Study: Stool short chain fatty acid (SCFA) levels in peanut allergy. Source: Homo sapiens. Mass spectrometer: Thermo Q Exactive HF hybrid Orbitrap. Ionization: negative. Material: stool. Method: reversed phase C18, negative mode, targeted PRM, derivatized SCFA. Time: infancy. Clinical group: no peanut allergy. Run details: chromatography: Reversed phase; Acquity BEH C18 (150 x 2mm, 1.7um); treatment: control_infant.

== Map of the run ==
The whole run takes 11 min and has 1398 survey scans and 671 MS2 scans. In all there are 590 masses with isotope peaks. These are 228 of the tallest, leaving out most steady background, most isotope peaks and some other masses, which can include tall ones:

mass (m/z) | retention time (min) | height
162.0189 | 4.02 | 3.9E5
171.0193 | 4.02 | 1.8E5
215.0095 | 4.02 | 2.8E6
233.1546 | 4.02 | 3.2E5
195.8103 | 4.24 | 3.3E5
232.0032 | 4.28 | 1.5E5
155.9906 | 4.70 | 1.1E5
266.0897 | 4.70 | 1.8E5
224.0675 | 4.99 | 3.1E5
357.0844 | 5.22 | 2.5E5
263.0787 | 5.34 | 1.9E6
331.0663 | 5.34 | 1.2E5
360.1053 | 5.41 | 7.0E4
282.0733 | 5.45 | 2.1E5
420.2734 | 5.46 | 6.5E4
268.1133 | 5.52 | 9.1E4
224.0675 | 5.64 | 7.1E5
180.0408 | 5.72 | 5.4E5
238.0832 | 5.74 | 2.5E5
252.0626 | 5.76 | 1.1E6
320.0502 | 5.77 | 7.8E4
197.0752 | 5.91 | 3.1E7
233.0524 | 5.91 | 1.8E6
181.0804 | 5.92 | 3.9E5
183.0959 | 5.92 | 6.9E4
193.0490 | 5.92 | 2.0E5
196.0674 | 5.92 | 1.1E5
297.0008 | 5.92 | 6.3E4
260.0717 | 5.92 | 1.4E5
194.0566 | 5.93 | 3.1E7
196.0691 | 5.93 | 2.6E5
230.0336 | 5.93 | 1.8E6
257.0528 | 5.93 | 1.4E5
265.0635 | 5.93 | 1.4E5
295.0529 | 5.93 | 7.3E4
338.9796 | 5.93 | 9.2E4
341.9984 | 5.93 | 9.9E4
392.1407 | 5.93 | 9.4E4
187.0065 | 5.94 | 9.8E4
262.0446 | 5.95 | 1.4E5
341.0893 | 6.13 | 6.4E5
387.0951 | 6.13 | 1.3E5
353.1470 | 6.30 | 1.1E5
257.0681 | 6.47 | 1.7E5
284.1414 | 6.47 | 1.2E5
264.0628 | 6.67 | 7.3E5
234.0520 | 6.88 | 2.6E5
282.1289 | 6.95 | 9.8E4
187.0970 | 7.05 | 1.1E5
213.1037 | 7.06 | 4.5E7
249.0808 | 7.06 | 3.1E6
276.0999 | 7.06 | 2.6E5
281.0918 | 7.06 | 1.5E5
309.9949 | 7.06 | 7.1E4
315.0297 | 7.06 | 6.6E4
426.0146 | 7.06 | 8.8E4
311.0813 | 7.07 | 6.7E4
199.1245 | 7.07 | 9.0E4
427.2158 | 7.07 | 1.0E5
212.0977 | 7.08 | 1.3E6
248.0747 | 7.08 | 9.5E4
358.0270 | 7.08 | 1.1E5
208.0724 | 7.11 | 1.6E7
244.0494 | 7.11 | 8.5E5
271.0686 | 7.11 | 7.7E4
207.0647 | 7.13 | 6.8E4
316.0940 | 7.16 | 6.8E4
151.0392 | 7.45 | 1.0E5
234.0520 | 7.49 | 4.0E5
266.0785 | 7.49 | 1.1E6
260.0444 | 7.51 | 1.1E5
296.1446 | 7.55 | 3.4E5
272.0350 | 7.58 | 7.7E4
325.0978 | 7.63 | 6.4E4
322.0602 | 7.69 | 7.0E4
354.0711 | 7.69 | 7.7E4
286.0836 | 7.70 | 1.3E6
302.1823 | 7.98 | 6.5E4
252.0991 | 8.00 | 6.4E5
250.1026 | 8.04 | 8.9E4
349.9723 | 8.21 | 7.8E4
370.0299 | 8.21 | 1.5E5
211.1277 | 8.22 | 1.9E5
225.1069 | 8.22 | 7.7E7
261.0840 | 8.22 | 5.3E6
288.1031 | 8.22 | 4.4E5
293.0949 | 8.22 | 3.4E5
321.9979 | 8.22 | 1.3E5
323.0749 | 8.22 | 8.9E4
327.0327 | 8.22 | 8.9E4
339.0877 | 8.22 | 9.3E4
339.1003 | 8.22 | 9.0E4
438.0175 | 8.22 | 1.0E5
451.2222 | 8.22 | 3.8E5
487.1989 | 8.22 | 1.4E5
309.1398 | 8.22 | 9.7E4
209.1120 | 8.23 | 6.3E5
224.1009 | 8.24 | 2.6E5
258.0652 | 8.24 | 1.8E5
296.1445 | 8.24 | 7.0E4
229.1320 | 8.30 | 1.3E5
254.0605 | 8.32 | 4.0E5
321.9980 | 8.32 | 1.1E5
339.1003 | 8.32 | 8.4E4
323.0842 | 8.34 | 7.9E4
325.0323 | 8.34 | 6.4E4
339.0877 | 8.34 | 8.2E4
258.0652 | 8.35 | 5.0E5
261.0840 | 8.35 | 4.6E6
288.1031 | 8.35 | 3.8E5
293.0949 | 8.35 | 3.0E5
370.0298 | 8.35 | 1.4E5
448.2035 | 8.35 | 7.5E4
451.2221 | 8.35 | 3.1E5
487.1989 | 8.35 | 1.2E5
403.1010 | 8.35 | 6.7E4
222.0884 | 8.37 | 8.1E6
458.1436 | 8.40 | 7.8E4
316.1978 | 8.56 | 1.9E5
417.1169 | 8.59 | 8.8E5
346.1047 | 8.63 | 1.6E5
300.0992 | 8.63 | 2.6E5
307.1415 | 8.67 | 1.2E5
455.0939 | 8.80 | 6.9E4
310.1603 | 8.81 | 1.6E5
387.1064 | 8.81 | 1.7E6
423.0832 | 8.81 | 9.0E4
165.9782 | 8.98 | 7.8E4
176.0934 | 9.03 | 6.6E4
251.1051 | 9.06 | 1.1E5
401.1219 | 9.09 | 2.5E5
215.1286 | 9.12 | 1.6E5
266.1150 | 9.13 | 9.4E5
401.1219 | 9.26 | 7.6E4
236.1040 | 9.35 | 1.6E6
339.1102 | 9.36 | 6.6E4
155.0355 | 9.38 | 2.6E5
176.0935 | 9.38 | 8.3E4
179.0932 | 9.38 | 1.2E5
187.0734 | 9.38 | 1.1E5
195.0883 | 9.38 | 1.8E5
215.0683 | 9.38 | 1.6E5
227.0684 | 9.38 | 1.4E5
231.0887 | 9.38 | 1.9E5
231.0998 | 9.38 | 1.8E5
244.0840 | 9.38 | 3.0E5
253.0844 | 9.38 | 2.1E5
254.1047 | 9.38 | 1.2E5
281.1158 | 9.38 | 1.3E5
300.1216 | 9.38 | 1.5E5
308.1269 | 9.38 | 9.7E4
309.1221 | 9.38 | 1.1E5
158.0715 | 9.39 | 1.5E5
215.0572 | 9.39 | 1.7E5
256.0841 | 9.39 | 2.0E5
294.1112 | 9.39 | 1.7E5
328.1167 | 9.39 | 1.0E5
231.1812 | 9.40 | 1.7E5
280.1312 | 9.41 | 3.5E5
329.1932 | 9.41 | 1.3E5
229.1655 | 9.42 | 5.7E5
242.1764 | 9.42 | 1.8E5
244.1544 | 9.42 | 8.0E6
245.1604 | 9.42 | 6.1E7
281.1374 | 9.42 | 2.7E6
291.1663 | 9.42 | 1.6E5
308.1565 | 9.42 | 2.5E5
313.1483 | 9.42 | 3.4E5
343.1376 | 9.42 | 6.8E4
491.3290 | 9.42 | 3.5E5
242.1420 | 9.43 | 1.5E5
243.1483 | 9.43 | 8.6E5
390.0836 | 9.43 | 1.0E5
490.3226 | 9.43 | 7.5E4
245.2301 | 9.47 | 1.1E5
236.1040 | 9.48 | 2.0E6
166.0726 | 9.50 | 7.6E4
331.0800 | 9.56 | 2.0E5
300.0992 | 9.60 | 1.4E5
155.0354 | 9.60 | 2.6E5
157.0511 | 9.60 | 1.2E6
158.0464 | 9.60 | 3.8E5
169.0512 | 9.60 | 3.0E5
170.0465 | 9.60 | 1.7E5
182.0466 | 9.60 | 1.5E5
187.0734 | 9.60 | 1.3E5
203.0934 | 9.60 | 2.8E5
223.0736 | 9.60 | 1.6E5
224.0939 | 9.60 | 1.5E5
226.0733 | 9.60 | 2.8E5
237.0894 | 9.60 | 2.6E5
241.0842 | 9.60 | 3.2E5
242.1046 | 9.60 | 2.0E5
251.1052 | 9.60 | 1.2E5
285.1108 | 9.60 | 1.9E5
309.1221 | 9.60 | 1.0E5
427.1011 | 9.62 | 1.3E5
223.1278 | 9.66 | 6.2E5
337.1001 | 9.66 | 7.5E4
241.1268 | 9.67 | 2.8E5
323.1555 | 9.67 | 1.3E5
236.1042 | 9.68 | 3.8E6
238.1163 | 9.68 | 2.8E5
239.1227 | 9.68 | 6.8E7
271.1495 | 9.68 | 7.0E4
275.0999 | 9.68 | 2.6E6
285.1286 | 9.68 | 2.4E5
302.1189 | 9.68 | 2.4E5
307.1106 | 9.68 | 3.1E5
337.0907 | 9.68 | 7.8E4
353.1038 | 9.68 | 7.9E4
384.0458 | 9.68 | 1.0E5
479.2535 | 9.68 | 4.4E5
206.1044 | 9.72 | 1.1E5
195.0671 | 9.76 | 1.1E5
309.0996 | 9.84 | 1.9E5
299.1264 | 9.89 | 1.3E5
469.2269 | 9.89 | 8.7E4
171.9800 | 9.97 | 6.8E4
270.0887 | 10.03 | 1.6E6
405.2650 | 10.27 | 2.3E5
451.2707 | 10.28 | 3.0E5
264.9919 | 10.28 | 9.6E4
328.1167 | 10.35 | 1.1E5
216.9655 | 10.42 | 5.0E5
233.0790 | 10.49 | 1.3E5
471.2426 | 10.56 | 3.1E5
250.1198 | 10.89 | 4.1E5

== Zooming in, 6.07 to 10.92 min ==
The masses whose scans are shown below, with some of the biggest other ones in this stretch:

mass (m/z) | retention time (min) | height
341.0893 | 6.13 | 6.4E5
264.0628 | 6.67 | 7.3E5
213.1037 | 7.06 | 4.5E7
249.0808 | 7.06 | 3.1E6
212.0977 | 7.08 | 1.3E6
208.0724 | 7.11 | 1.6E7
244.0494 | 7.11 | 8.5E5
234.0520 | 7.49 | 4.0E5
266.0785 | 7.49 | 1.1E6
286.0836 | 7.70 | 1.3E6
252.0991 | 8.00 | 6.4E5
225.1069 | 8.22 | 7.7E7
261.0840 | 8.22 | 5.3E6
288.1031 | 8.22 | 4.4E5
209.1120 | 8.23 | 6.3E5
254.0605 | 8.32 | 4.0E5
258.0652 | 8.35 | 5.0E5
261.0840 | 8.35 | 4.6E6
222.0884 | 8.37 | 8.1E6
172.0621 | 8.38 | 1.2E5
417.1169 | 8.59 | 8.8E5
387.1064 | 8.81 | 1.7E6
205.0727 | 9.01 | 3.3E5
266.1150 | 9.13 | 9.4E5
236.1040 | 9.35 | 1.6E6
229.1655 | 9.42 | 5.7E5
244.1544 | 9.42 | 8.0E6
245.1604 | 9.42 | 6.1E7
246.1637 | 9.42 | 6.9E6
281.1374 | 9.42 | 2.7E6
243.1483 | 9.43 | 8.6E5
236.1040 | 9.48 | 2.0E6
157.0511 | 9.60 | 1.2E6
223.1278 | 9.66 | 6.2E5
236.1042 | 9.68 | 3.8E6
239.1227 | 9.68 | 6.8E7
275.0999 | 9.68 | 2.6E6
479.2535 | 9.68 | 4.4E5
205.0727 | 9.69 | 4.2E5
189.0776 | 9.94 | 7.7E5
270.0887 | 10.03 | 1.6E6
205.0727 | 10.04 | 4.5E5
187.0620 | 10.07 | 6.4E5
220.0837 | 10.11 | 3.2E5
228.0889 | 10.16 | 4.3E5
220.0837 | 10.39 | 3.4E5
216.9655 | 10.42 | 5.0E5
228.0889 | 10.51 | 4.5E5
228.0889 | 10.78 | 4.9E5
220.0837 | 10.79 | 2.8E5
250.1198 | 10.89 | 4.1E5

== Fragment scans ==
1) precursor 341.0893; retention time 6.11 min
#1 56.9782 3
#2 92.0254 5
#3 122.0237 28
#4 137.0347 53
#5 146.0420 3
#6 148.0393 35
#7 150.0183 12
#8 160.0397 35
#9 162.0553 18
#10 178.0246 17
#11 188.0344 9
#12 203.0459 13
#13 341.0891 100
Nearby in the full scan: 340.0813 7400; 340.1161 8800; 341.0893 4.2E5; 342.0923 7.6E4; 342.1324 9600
Ion formula probably C16H13N4O5-. (p = 0.73).
Fragment ions:
m/z 341.0891 C16H13N4O5- (precursor)
m/z 203.0459 C10H7N2O3-
m/z 188.0344 C10H6NO3-
m/z 178.0246 C7H4N3O3-
m/z 162.0553 C9H8NO2-
m/z 160.0397 C9H6NO2-
m/z 150.0183 C7H4NO3-
m/z 148.0393 C8H6NO2-
m/z 137.0347 C6H5N2O2-
m/z 122.0237 C6H4NO2-
m/z 92.0254 C4H2N3-

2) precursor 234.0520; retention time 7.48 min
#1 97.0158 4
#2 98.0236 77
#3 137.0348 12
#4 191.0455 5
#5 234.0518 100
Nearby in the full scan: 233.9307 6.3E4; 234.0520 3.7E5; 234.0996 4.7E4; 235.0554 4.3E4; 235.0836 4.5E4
Ion formula probably C10H8N3O4-. (p = 0.51).
Fragment ions:
m/z 234.0518 C10H8N3O4- (precursor)
m/z 191.0455 C9H7N2O3- (loss of HNCO)
m/z 137.0348 C6H5N2O2- (loss of C4H3NO2)
m/z 98.0236 C4H4NO2-

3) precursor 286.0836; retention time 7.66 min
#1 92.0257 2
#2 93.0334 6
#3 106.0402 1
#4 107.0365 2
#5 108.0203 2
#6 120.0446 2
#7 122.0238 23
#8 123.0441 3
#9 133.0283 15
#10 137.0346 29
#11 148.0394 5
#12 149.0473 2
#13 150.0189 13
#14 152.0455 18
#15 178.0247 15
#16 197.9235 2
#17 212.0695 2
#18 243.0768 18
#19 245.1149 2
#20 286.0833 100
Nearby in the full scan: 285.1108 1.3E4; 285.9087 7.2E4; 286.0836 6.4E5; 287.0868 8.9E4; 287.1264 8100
Neutral losses: HNCO to 243.0768. Low-mass fragments fit 152.0455 C6H6N3O2-, 148.0394 C8H6NO2-, 120.0446 C7H6NO-, 108.0203 C4H2N3O-. No formula scored well. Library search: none.

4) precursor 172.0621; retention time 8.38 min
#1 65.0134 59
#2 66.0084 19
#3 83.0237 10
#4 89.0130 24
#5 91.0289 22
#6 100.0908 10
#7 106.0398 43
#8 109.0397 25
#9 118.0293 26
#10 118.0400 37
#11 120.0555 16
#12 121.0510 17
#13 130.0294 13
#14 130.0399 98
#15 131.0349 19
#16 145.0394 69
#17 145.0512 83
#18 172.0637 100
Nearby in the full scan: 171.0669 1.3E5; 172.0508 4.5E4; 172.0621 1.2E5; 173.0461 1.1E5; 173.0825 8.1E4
Neutral losses: HCN to 145.0512, 3 H2O to 118.0293. Low-mass fragments fit 145.0512 C7H5N4-, 131.0349 C5H7O4-. No formula scored well. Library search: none.

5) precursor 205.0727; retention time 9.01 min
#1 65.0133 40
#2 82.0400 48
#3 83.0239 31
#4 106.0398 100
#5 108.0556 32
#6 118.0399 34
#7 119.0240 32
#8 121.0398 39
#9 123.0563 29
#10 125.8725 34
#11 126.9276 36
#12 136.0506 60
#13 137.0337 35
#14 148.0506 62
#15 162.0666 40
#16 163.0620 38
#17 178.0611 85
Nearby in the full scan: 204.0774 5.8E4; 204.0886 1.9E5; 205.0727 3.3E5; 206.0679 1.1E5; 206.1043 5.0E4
Ion formula C9H9N4O2-; adduct and structure open. (p = 0.93).
Fragment ions:
m/z 178.0611 C8H8N3O2- (loss of HCN)
m/z 163.0620 C7H7N4O- (loss of C2H2O)
m/z 162.0666 C8H8N3O- (loss of HNCO)
m/z 148.0506 C7H6N3O- (loss of C2H3NO)
m/z 136.0506 C6H6N3O- (loss of C3H3NO)
m/z 123.0563 C6H7N2O- (loss of C3H2N2O)
m/z 121.0398 C6H5N2O- (loss of C3H4N2O)
m/z 118.0399 C6H4N3- (loss of C3H5NO2)
m/z 108.0556 C5H6N3- (loss of C4H3NO2)
m/z 106.0398 C5H4N3- (loss of C4H5NO2)
m/z 83.0239 C3H3N2O-
m/z 82.0400 C3H4N3-

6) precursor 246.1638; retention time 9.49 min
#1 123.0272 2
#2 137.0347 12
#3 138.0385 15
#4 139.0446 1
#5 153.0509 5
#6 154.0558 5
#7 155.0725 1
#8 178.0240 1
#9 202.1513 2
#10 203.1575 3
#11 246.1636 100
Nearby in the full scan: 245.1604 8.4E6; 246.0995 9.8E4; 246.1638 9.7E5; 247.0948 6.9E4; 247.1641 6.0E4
Neutral losses: HNCO to 203.1575. No formula scored well. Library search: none.

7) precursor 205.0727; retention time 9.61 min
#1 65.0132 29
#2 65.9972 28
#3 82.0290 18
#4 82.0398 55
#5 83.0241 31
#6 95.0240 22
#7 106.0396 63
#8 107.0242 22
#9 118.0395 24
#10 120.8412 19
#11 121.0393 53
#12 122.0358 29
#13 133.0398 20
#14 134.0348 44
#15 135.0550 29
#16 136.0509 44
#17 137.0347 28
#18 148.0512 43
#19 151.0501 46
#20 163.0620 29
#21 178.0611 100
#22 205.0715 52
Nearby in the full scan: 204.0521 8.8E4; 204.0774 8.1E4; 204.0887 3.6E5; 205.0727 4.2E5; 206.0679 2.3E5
Ion formula C9H9N4O2-; adduct and structure open. (p = 0.93).
Fragment ions:
m/z 205.0715 C9H9N4O2- (precursor)
m/z 178.0611 C8H8N3O2- (loss of HCN)
m/z 163.0620 C7H7N4O- (loss of C2H2O)
m/z 151.0501 C7H7N2O2- (loss of C2H2N2)
m/z 148.0512 C7H6N3O- (loss of C2H3NO)
m/z 137.0347 C6H5N2O2- (loss of C3H4N2)
m/z 136.0509 C6H6N3O- (loss of C3H3NO)
m/z 135.0550 C7H7N2O- (loss of C2H2N2O)
m/z 134.0348 C6H4N3O- (loss of C3H5NO)
m/z 133.0398 C7H5N2O- (loss of C2H4N2O)
m/z 122.0358 C5H4N3O- (loss of C4H5NO)
m/z 121.0393 C6H5N2O- (loss of C3H4N2O)
m/z 107.0242 C5H3N2O- (loss of C4H6N2O)
m/z 95.0240 C4H3N2O-
m/z 83.0241 C3H3N2O-
m/z 82.0290 C4H4NO-

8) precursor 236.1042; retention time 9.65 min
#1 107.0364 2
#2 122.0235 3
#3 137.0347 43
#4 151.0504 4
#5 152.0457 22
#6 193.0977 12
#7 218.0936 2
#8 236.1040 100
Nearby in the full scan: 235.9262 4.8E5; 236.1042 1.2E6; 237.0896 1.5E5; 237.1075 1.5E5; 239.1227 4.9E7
Likely formula C11H15N3O3 ([M-H]-, ion C11H14N3O3-). (p = 0.96). Likely class: Benzene and substituted derivatives.
Structure candidates for C11H15N3O3 [M-H]-, most likely first:
N'-(4-nitrophenyl)pentanehydrazide, CCCCC(=O)NNc1ccc([N+](=O)[O-])cc1: 0.25
CC(C)CC(=O)NNc1ccc([N+](=O)[O-])cc1 (in silico): 0.04
not listed: 0.71
Fragment ions:
m/z 236.1040 C11H14N3O3- (precursor)
m/z 218.0936 C11H12N3O2- (loss of H2O)
m/z 193.0977 C10H13N2O2- (loss of HNCO)
m/z 152.0457 C6H6N3O2- (loss of C5H8O)
m/z 151.0504 C7H7N2O2- (loss of C4H7NO)
m/z 137.0347 C6H5N2O2- (loss of C5H9NO)
m/z 122.0235 C6H4NO2-

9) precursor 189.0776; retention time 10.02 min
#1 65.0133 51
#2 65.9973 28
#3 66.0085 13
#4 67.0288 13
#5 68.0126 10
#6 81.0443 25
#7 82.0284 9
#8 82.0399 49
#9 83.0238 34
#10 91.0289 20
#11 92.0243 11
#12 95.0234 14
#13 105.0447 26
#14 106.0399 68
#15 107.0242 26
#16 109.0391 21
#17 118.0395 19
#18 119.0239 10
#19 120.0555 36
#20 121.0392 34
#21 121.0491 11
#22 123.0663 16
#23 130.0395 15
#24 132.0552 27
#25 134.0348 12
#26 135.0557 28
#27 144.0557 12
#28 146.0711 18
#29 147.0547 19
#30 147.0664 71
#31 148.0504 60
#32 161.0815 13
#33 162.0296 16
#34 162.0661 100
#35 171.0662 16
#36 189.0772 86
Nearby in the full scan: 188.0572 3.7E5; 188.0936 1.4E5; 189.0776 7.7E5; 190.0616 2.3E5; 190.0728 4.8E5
Ion formula C9H9N4O-; adduct and structure open. This ion alone may not settle the call. (p = 0.90).
Fragment ions:
m/z 189.0772 C9H9N4O- (precursor)
m/z 171.0662 C9H7N4- (loss of H2O)
m/z 162.0661 C8H8N3O- (loss of HCN)
m/z 148.0504 C7H6N3O- (loss of C2H3N)
m/z 147.0664 C7H7N4- (loss of C2H2O)
m/z 146.0711 C8H8N3- (loss of HNCO)
m/z 144.0557 C8H6N3- (loss of CH3NO)
m/z 135.0557 C7H7N2O- (loss of C2H2N2)
m/z 134.0348 C6H4N3O- (loss of C3H5N)
m/z 132.0552 C7H6N3- (loss of C2H3NO)
m/z 123.0663 C5H7N4- (loss of C4H2O)
m/z 120.0555 C6H6N3- (loss of C3H3NO)
m/z 107.0242 C5H3N2O- (loss of C4H6N2)
m/z 106.0399 C5H4N3- (loss of C4H5NO)
m/z 105.0447 C6H5N2- (loss of C3H4N2O)
m/z 92.0243 C4H2N3- (loss of C5H7NO)
m/z 91.0289 C5H3N2- (loss of C4H6N2O)
m/z 83.0238 C3H3N2O-
m/z 82.0399 C3H4N3-
m/z 65.9973 C3NO-
m/z 65.0133 C3HN2-

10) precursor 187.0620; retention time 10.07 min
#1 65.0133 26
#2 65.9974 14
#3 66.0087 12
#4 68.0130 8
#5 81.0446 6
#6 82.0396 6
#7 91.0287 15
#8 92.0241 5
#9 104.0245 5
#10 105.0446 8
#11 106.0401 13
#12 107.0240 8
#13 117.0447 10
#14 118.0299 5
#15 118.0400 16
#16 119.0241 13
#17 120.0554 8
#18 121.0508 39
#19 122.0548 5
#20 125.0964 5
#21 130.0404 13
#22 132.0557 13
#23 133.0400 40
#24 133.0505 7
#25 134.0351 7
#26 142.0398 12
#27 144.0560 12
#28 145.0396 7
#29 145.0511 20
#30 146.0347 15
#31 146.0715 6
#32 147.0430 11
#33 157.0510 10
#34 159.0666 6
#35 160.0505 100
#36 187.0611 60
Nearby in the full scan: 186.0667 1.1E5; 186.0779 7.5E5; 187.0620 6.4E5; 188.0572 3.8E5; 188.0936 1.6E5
Ion formula probably C9H7N4O-. May be an in-source fragment. (p = 0.81).
Fragment ions:
m/z 187.0611 C9H7N4O- (precursor)
m/z 160.0505 C8H6N3O- (loss of HCN)
m/z 159.0666 C8H7N4- (loss of CO)
m/z 157.0510 C8H5N4- (loss of CH2O)
m/z 147.0430 C7H5N3O-•
m/z 146.0347 C7H4N3O- (loss of C2H3N)
m/z 145.0511 C7H5N4- (loss of C2H2O)
m/z 145.0396 C8H5N2O- (loss of CH2N2)
m/z 144.0560 C8H6N3- (loss of HNCO)
m/z 134.0351 C6H4N3O- (loss of C3H3N)
m/z 133.0505 C6H5N4- (loss of C3H2O)
m/z 133.0400 C7H5N2O- (loss of C2H2N2)
m/z 132.0557 C7H6N3- (loss of C2HNO)
m/z 130.0404 C7H4N3- (loss of C2H3NO)
m/z 121.0508 C5H5N4- (loss of C4H2O)
m/z 120.0554 C6H6N3- (loss of C3HNO)
m/z 118.0400 C6H4N3- (loss of C3H3NO)
m/z 118.0299 C7H4NO- (loss of C2H3N3)
m/z 117.0447 C7H5N2- (loss of C2H2N2O)
m/z 107.0240 C5H3N2O- (loss of C4H4N2)
m/z 106.0401 C5H4N3- (loss of C4H3NO)
m/z 105.0446 C6H5N2- (loss of C3H2N2O)
m/z 92.0241 C4H2N3- (loss of C5H5NO)
m/z 68.0130 C3H2NO-
m/z 65.9974 C3NO-

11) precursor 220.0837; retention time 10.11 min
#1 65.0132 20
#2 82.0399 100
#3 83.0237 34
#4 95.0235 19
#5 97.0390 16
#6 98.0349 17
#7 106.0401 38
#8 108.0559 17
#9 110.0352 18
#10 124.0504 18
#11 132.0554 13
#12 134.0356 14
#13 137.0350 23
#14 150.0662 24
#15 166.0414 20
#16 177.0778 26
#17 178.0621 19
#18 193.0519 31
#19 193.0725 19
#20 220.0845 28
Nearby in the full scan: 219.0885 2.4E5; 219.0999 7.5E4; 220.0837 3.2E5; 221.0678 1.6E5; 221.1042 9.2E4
Ion formula C9H10N5O2-; adduct and structure open. (p = 0.94).
Fragment ions:
m/z 220.0845 C9H10N5O2- (precursor)
m/z 193.0725 C8H9N4O2- (loss of HCN)
m/z 178.0621 C8H8N3O2- (loss of CH2N2)
m/z 177.0778 C8H9N4O- (loss of HNCO)
m/z 150.0662 C7H8N3O- (loss of C2H2N2O)
m/z 137.0350 C6H5N2O2- (loss of C3H5N3)
m/z 134.0356 C6H4N3O- (loss of C3H6N2O)
m/z 132.0554 C7H6N3- (loss of C2H4N2O2)
m/z 124.0504 C5H6N3O- (loss of C4H4N2O)
m/z 110.0352 C4H4N3O-
m/z 108.0559 C5H6N3-
m/z 106.0401 C5H4N3-
m/z 98.0349 C3H4N3O-
m/z 82.0399 C3H4N3-

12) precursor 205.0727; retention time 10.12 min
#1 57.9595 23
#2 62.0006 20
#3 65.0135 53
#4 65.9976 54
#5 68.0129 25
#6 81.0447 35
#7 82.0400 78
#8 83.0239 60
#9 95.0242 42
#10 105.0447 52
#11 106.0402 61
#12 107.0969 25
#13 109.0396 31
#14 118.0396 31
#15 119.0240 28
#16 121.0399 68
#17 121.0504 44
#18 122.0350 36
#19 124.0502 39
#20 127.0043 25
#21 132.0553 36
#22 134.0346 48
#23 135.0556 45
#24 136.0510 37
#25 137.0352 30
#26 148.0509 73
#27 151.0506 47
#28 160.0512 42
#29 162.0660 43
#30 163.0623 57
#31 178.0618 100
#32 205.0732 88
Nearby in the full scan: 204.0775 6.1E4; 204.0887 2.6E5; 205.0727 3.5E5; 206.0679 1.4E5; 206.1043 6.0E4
Ion formula C9H9N4O2-; adduct and structure open. (p = 0.93).
Fragment ions:
m/z 205.0732 C9H9N4O2- (precursor)
m/z 178.0618 C8H8N3O2- (loss of HCN)
m/z 163.0623 C7H7N4O- (loss of C2H2O)
m/z 162.0660 C8H8N3O- (loss of HNCO)
m/z 160.0512 C8H6N3O- (loss of CH3NO)
m/z 151.0506 C7H7N2O2- (loss of C2H2N2)
m/z 148.0509 C7H6N3O- (loss of C2H3NO)
m/z 137.0352 C6H5N2O2- (loss of C3H4N2)
m/z 136.0510 C6H6N3O- (loss of C3H3NO)
m/z 135.0556 C7H7N2O- (loss of C2H2N2O)
m/z 134.0346 C6H4N3O- (loss of C3H5NO)
m/z 132.0553 C7H6N3- (loss of C2H3NO2)
m/z 124.0502 C5H6N3O- (loss of C4H3NO)
m/z 122.0350 C5H4N3O- (loss of C4H5NO)
m/z 121.0399 C6H5N2O- (loss of C3H4N2O)
m/z 109.0396 C5H5N2O- (loss of C4H4N2O)
m/z 106.0402 C5H4N3- (loss of C4H5NO2)
m/z 105.0447 C6H5N2-
m/z 95.0242 C4H3N2O-
m/z 83.0239 C3H3N2O-
m/z 82.0400 C3H4N3-
m/z 81.0447 C4H5N2-
m/z 65.9976 C3NO-
m/z 65.0135 C3HN2-

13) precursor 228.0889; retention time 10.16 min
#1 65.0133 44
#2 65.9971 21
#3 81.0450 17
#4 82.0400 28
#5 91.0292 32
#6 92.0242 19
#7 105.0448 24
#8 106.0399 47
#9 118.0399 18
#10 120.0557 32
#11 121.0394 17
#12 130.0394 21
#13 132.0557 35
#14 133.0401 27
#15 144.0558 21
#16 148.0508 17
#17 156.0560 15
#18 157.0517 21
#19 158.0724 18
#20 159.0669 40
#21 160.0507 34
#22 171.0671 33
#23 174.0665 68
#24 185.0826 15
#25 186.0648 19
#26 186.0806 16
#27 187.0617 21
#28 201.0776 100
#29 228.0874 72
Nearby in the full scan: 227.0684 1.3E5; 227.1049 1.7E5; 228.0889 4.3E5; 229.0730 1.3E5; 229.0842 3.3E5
Likely formula C11H11N5O ([M-H]-, ion C11H10N5O-). (p = 0.92).
Fragment ions:
m/z 228.0874 C11H10N5O- (precursor)
m/z 201.0776 C10H9N4O- (loss of HCN)
m/z 187.0617 C9H7N4O- (loss of C2H3N)
m/z 185.0826 C10H9N4- (loss of HNCO)
m/z 174.0665 C9H8N3O- (loss of C2H2N2)
m/z 171.0671 C9H7N4- (loss of C2H3NO)
m/z 160.0507 C8H6N3O- (loss of C3H4N2)
m/z 159.0669 C8H7N4- (loss of C3H3NO)
m/z 158.0724 C9H8N3- (loss of C2H2N2O)
m/z 157.0517 C8H5N4- (loss of C3H5NO)
m/z 156.0560 C9H6N3- (loss of C2H4N2O)
m/z 148.0508 C7H6N3O- (loss of C4H4N2)
m/z 144.0558 C8H6N3- (loss of C3H4N2O)
m/z 133.0401 C7H5N2O- (loss of C4H5N3)
m/z 132.0557 C7H6N3- (loss of C4H4N2O)
m/z 121.0394 C6H5N2O-
m/z 120.0557 C6H6N3-
m/z 118.0399 C6H4N3-
m/z 106.0399 C5H4N3-
m/z 105.0448 C6H5N2-
m/z 92.0242 C4H2N3-
m/z 91.0292 C5H3N2-
m/z 82.0400 C3H4N3-
m/z 81.0450 C4H5N2-

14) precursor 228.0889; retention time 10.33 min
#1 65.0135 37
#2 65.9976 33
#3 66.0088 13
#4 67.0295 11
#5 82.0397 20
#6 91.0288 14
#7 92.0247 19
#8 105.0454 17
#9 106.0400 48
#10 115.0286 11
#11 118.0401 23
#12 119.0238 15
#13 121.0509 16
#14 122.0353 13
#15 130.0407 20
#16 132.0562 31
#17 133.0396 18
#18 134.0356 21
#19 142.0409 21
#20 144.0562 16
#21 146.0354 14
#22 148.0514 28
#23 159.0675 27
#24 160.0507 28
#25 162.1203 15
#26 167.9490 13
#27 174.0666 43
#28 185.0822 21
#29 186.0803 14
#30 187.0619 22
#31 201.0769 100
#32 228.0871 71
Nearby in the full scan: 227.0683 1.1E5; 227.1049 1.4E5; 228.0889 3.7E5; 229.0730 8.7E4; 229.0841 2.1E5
Likely formula C11H11N5O ([M-H]-, ion C11H10N5O-). (p = 0.91).
Fragment ions:
m/z 228.0871 C11H10N5O- (precursor)
m/z 201.0769 C10H9N4O- (loss of HCN)
m/z 187.0619 C9H7N4O- (loss of C2H3N)
m/z 185.0822 C10H9N4- (loss of HNCO)
m/z 174.0666 C9H8N3O- (loss of C2H2N2)
m/z 160.0507 C8H6N3O- (loss of C3H4N2)
m/z 159.0675 C8H7N4- (loss of C3H3NO)
m/z 148.0514 C7H6N3O- (loss of C4H4N2)
m/z 146.0354 C7H4N3O- (loss of C4H6N2)
m/z 144.0562 C8H6N3- (loss of C3H4N2O)
m/z 134.0356 C6H4N3O- (loss of C5H6N2)
m/z 133.0396 C7H5N2O- (loss of C4H5N3)
m/z 132.0562 C7H6N3- (loss of C4H4N2O)
m/z 130.0407 C7H4N3- (loss of C4H6N2O)
m/z 122.0353 C5H4N3O-
m/z 121.0509 C5H5N4-
m/z 118.0401 C6H4N3-
m/z 106.0400 C5H4N3-
m/z 105.0454 C6H5N2-
m/z 92.0247 C4H2N3-
m/z 67.0295 C3H3N2-
m/z 65.9976 C3NO-
m/z 65.0135 C3HN2-

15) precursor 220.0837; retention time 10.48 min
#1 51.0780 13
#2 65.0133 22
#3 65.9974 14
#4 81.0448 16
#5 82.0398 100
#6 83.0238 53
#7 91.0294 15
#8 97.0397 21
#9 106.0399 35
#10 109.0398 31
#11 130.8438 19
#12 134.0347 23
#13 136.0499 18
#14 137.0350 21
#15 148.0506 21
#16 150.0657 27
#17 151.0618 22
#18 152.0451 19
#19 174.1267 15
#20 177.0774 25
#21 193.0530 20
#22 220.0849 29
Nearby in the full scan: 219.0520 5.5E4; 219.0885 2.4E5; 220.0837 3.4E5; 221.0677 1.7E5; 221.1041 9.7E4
Ion formula C9H10N5O2-; adduct and structure open. (p = 0.94).
Fragment ions:
m/z 220.0849 C9H10N5O2- (precursor)
m/z 177.0774 C8H9N4O- (loss of HNCO)
m/z 152.0451 C6H6N3O2- (loss of C3H4N2)
m/z 151.0618 C6H7N4O- (loss of C3H3NO)
m/z 148.0506 C7H6N3O- (loss of C2H4N2O)
m/z 137.0350 C6H5N2O2- (loss of C3H5N3)
m/z 134.0347 C6H4N3O- (loss of C3H6N2O)
m/z 109.0398 C5H5N2O-
m/z 106.0399 C5H4N3-
m/z 97.0397 C4H5N2O-
m/z 91.0294 C5H3N2-
m/z 82.0398 C3H4N3-
m/z 81.0448 C4H5N2-
m/z 65.9974 C3NO-
m/z 65.0133 C3HN2-

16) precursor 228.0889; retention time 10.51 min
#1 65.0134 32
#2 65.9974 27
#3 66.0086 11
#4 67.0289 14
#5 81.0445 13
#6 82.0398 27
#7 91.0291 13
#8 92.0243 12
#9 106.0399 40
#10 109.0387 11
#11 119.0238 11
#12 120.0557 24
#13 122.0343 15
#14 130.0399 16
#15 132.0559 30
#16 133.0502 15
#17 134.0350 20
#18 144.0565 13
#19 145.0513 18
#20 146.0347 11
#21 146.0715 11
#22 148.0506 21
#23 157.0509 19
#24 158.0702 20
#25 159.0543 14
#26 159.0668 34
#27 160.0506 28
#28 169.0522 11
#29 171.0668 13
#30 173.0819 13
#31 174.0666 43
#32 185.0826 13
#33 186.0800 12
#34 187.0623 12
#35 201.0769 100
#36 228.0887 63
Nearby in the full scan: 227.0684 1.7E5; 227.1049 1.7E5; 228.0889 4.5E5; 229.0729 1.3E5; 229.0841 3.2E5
Likely formula C11H11N5O ([M-H]-, ion C11H10N5O-). (p = 0.91).
Fragment ions:
m/z 228.0887 C11H10N5O- (precursor)
m/z 201.0769 C10H9N4O- (loss of HCN)
m/z 187.0623 C9H7N4O- (loss of C2H3N)
m/z 185.0826 C10H9N4- (loss of HNCO)
m/z 174.0666 C9H8N3O- (loss of C2H2N2)
m/z 173.0819 C9H9N4- (loss of C2HNO)
m/z 171.0668 C9H7N4- (loss of C2H3NO)
m/z 169.0522 C9H5N4- (loss of C2H5NO)
m/z 160.0506 C8H6N3O- (loss of C3H4N2)
m/z 159.0668 C8H7N4- (loss of C3H3NO)
m/z 159.0543 C7H5N5-•
m/z 157.0509 C8H5N4- (loss of C3H5NO)
m/z 148.0506 C7H6N3O- (loss of C4H4N2)
m/z 146.0715 C8H8N3- (loss of C3H2N2O)
m/z 146.0347 C7H4N3O- (loss of C4H6N2)
m/z 145.0513 C7H5N4- (loss of C4H5NO)
m/z 144.0565 C8H6N3- (loss of C3H4N2O)
m/z 134.0350 C6H4N3O- (loss of C5H6N2)
m/z 132.0559 C7H6N3- (loss of C4H4N2O)
m/z 130.0399 C7H4N3- (loss of C4H6N2O)
m/z 120.0557 C6H6N3-
m/z 106.0399 C5H4N3-
m/z 92.0243 C4H2N3-
m/z 91.0291 C5H3N2-
m/z 82.0398 C3H4N3-
m/z 67.0289 C3H3N2-
m/z 65.9974 C3NO-
m/z 65.0134 C3HN2-

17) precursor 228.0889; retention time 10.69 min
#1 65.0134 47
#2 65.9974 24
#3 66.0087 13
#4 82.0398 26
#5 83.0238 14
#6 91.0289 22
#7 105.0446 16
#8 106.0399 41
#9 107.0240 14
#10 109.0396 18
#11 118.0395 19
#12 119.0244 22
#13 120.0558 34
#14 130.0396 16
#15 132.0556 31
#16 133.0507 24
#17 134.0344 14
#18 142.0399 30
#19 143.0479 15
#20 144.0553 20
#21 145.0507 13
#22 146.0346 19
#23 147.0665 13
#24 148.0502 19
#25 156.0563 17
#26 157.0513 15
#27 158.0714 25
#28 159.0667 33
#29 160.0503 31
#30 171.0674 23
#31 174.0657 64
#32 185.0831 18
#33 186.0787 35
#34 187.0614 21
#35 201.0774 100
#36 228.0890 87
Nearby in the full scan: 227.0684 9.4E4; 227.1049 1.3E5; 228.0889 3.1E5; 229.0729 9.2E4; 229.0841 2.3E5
Likely formula C11H11N5O ([M-H]-, ion C11H10N5O-). (p = 0.93).
Fragment ions:
m/z 228.0890 C11H10N5O- (precursor)
m/z 201.0774 C10H9N4O- (loss of HCN)
m/z 187.0614 C9H7N4O- (loss of C2H3N)
m/z 186.0787 C9H8N5- (loss of C2H2O)
m/z 185.0831 C10H9N4- (loss of HNCO)
m/z 174.0657 C9H8N3O- (loss of C2H2N2)
m/z 171.0674 C9H7N4- (loss of C2H3NO)
m/z 160.0503 C8H6N3O- (loss of C3H4N2)
m/z 159.0667 C8H7N4- (loss of C3H3NO)
m/z 158.0714 C9H8N3- (loss of C2H2N2O)
m/z 157.0513 C8H5N4- (loss of C3H5NO)
m/z 156.0563 C9H6N3- (loss of C2H4N2O)
m/z 148.0502 C7H6N3O- (loss of C4H4N2)
m/z 147.0665 C7H7N4- (loss of C4H3NO)
m/z 146.0346 C7H4N3O- (loss of C4H6N2)
m/z 145.0507 C7H5N4- (loss of C4H5NO)
m/z 144.0553 C8H6N3- (loss of C3H4N2O)
m/z 143.0479 C8H5N3-•
m/z 133.0507 C6H5N4- (loss of C5H5NO)
m/z 132.0556 C7H6N3- (loss of C4H4N2O)
m/z 120.0558 C6H6N3-
m/z 109.0396 C5H5N2O-
m/z 107.0240 C5H3N2O-
m/z 106.0399 C5H4N3-
m/z 105.0446 C6H5N2-
m/z 91.0289 C5H3N2-
m/z 82.0398 C3H4N3-
m/z 65.9974 C3NO-
m/z 65.0134 C3HN2-

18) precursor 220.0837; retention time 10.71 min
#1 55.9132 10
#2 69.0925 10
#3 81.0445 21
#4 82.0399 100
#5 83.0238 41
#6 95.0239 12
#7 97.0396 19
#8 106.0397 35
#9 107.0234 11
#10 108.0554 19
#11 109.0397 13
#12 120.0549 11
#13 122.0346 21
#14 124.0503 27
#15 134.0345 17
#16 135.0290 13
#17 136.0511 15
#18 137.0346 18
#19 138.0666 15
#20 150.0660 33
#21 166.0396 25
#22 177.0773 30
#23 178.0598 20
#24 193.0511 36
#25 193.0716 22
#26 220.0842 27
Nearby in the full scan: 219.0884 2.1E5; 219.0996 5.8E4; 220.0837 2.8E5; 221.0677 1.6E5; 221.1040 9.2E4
Ion formula C9H10N5O2-; adduct and structure open. (p = 0.94).
Fragment ions:
m/z 220.0842 C9H10N5O2- (precursor)
m/z 193.0716 C8H9N4O2- (loss of HCN)
m/z 177.0773 C8H9N4O- (loss of HNCO)
m/z 150.0660 C7H8N3O- (loss of C2H2N2O)
m/z 138.0666 C6H8N3O- (loss of C3H2N2O)
m/z 137.0346 C6H5N2O2- (loss of C3H5N3)
m/z 136.0511 C6H6N3O- (loss of C3H4N2O)
m/z 124.0503 C5H6N3O- (loss of C4H4N2O)
m/z 122.0346 C5H4N3O- (loss of C4H6N2O)
m/z 109.0397 C5H5N2O-
m/z 108.0554 C5H6N3-
m/z 97.0396 C4H5N2O-
m/z 95.0239 C4H3N2O-
m/z 82.0399 C3H4N3-

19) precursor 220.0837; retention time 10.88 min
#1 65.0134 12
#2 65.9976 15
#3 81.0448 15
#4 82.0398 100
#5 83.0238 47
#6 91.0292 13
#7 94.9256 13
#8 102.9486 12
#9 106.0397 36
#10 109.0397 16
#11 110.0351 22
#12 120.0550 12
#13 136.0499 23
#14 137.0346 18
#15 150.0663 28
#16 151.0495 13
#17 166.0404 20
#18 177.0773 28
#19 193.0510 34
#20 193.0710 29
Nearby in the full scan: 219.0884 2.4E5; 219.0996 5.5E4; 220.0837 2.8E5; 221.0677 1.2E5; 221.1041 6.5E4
Ion formula C9H10N5O2-; adduct and structure open. (p = 0.94).
Fragment ions:
m/z 177.0773 C8H9N4O- (loss of HNCO)
m/z 151.0495 C5H5N5O-•
m/z 150.0663 C7H8N3O- (loss of C2H2N2O)
m/z 137.0346 C6H5N2O2- (loss of C3H5N3)
m/z 110.0351 C4H4N3O-
m/z 109.0397 C5H5N2O-
m/z 106.0397 C5H4N3-
m/z 91.0292 C5H3N2-
m/z 82.0398 C3H4N3-
m/z 81.0448 C4H5N2-
m/z 65.9976 C3NO-
m/z 65.0134 C3HN2-

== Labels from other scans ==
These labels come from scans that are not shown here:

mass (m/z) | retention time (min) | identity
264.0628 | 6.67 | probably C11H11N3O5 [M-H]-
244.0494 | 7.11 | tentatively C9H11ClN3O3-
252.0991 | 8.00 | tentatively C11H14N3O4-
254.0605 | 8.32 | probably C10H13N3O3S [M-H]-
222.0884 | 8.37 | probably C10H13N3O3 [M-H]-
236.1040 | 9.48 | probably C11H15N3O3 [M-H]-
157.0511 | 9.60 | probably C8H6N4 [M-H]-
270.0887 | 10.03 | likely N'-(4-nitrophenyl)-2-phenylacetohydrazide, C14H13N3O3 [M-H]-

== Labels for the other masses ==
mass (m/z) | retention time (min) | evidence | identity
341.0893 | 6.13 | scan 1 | tentatively C16H13N4O5-
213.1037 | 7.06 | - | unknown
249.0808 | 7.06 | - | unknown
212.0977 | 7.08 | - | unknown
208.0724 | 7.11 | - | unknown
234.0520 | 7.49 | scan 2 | tentatively C10H8N3O4-
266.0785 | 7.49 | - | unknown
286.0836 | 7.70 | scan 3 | unknown
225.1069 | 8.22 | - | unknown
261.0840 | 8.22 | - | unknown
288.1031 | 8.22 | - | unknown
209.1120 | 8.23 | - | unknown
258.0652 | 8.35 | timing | probably [M+Cl]- of the molecule that gives 222.0884 (C10H13N3O3)
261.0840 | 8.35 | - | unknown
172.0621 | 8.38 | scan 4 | unknown
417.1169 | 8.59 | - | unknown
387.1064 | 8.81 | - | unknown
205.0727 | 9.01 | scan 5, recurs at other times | C9H9N4O2- (perhaps background, or a peak's tail)
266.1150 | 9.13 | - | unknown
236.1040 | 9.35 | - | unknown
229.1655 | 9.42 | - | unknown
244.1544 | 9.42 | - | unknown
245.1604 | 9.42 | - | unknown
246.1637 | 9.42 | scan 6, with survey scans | probably an isotope peak of 245.1604
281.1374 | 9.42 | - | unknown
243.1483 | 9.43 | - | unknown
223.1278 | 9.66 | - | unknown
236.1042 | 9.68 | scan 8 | probably C11H15N3O3 [M-H]-
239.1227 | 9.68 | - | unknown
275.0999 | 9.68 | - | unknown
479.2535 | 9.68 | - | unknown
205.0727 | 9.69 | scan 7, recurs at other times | C9H9N4O2- (perhaps background, or a peak's tail)
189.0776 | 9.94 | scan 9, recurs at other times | probably C9H9N4O- (perhaps background, or a peak's tail)
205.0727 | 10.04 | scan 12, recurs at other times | C9H9N4O2- (perhaps background, or a peak's tail)
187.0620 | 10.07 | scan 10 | tentatively C9H7N4O-
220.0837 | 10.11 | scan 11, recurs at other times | C9H10N5O2- (perhaps background, or a peak's tail)
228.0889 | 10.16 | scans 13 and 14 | probably C11H11N5O [M-H]-
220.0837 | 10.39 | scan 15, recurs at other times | C9H10N5O2- (perhaps background, or a peak's tail)
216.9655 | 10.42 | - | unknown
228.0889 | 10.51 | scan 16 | probably C11H11N5O [M-H]-
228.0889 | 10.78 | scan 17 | probably C11H11N5O [M-H]-
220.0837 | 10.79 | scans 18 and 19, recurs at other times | C9H10N5O2- (perhaps background, or a peak's tail)
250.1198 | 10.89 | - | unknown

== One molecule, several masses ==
- At 8.37 min, 2 masses probably come from one molecule, C10H13N3O3: 222.0884 [M-H]- and 258.0652 [M+Cl]-.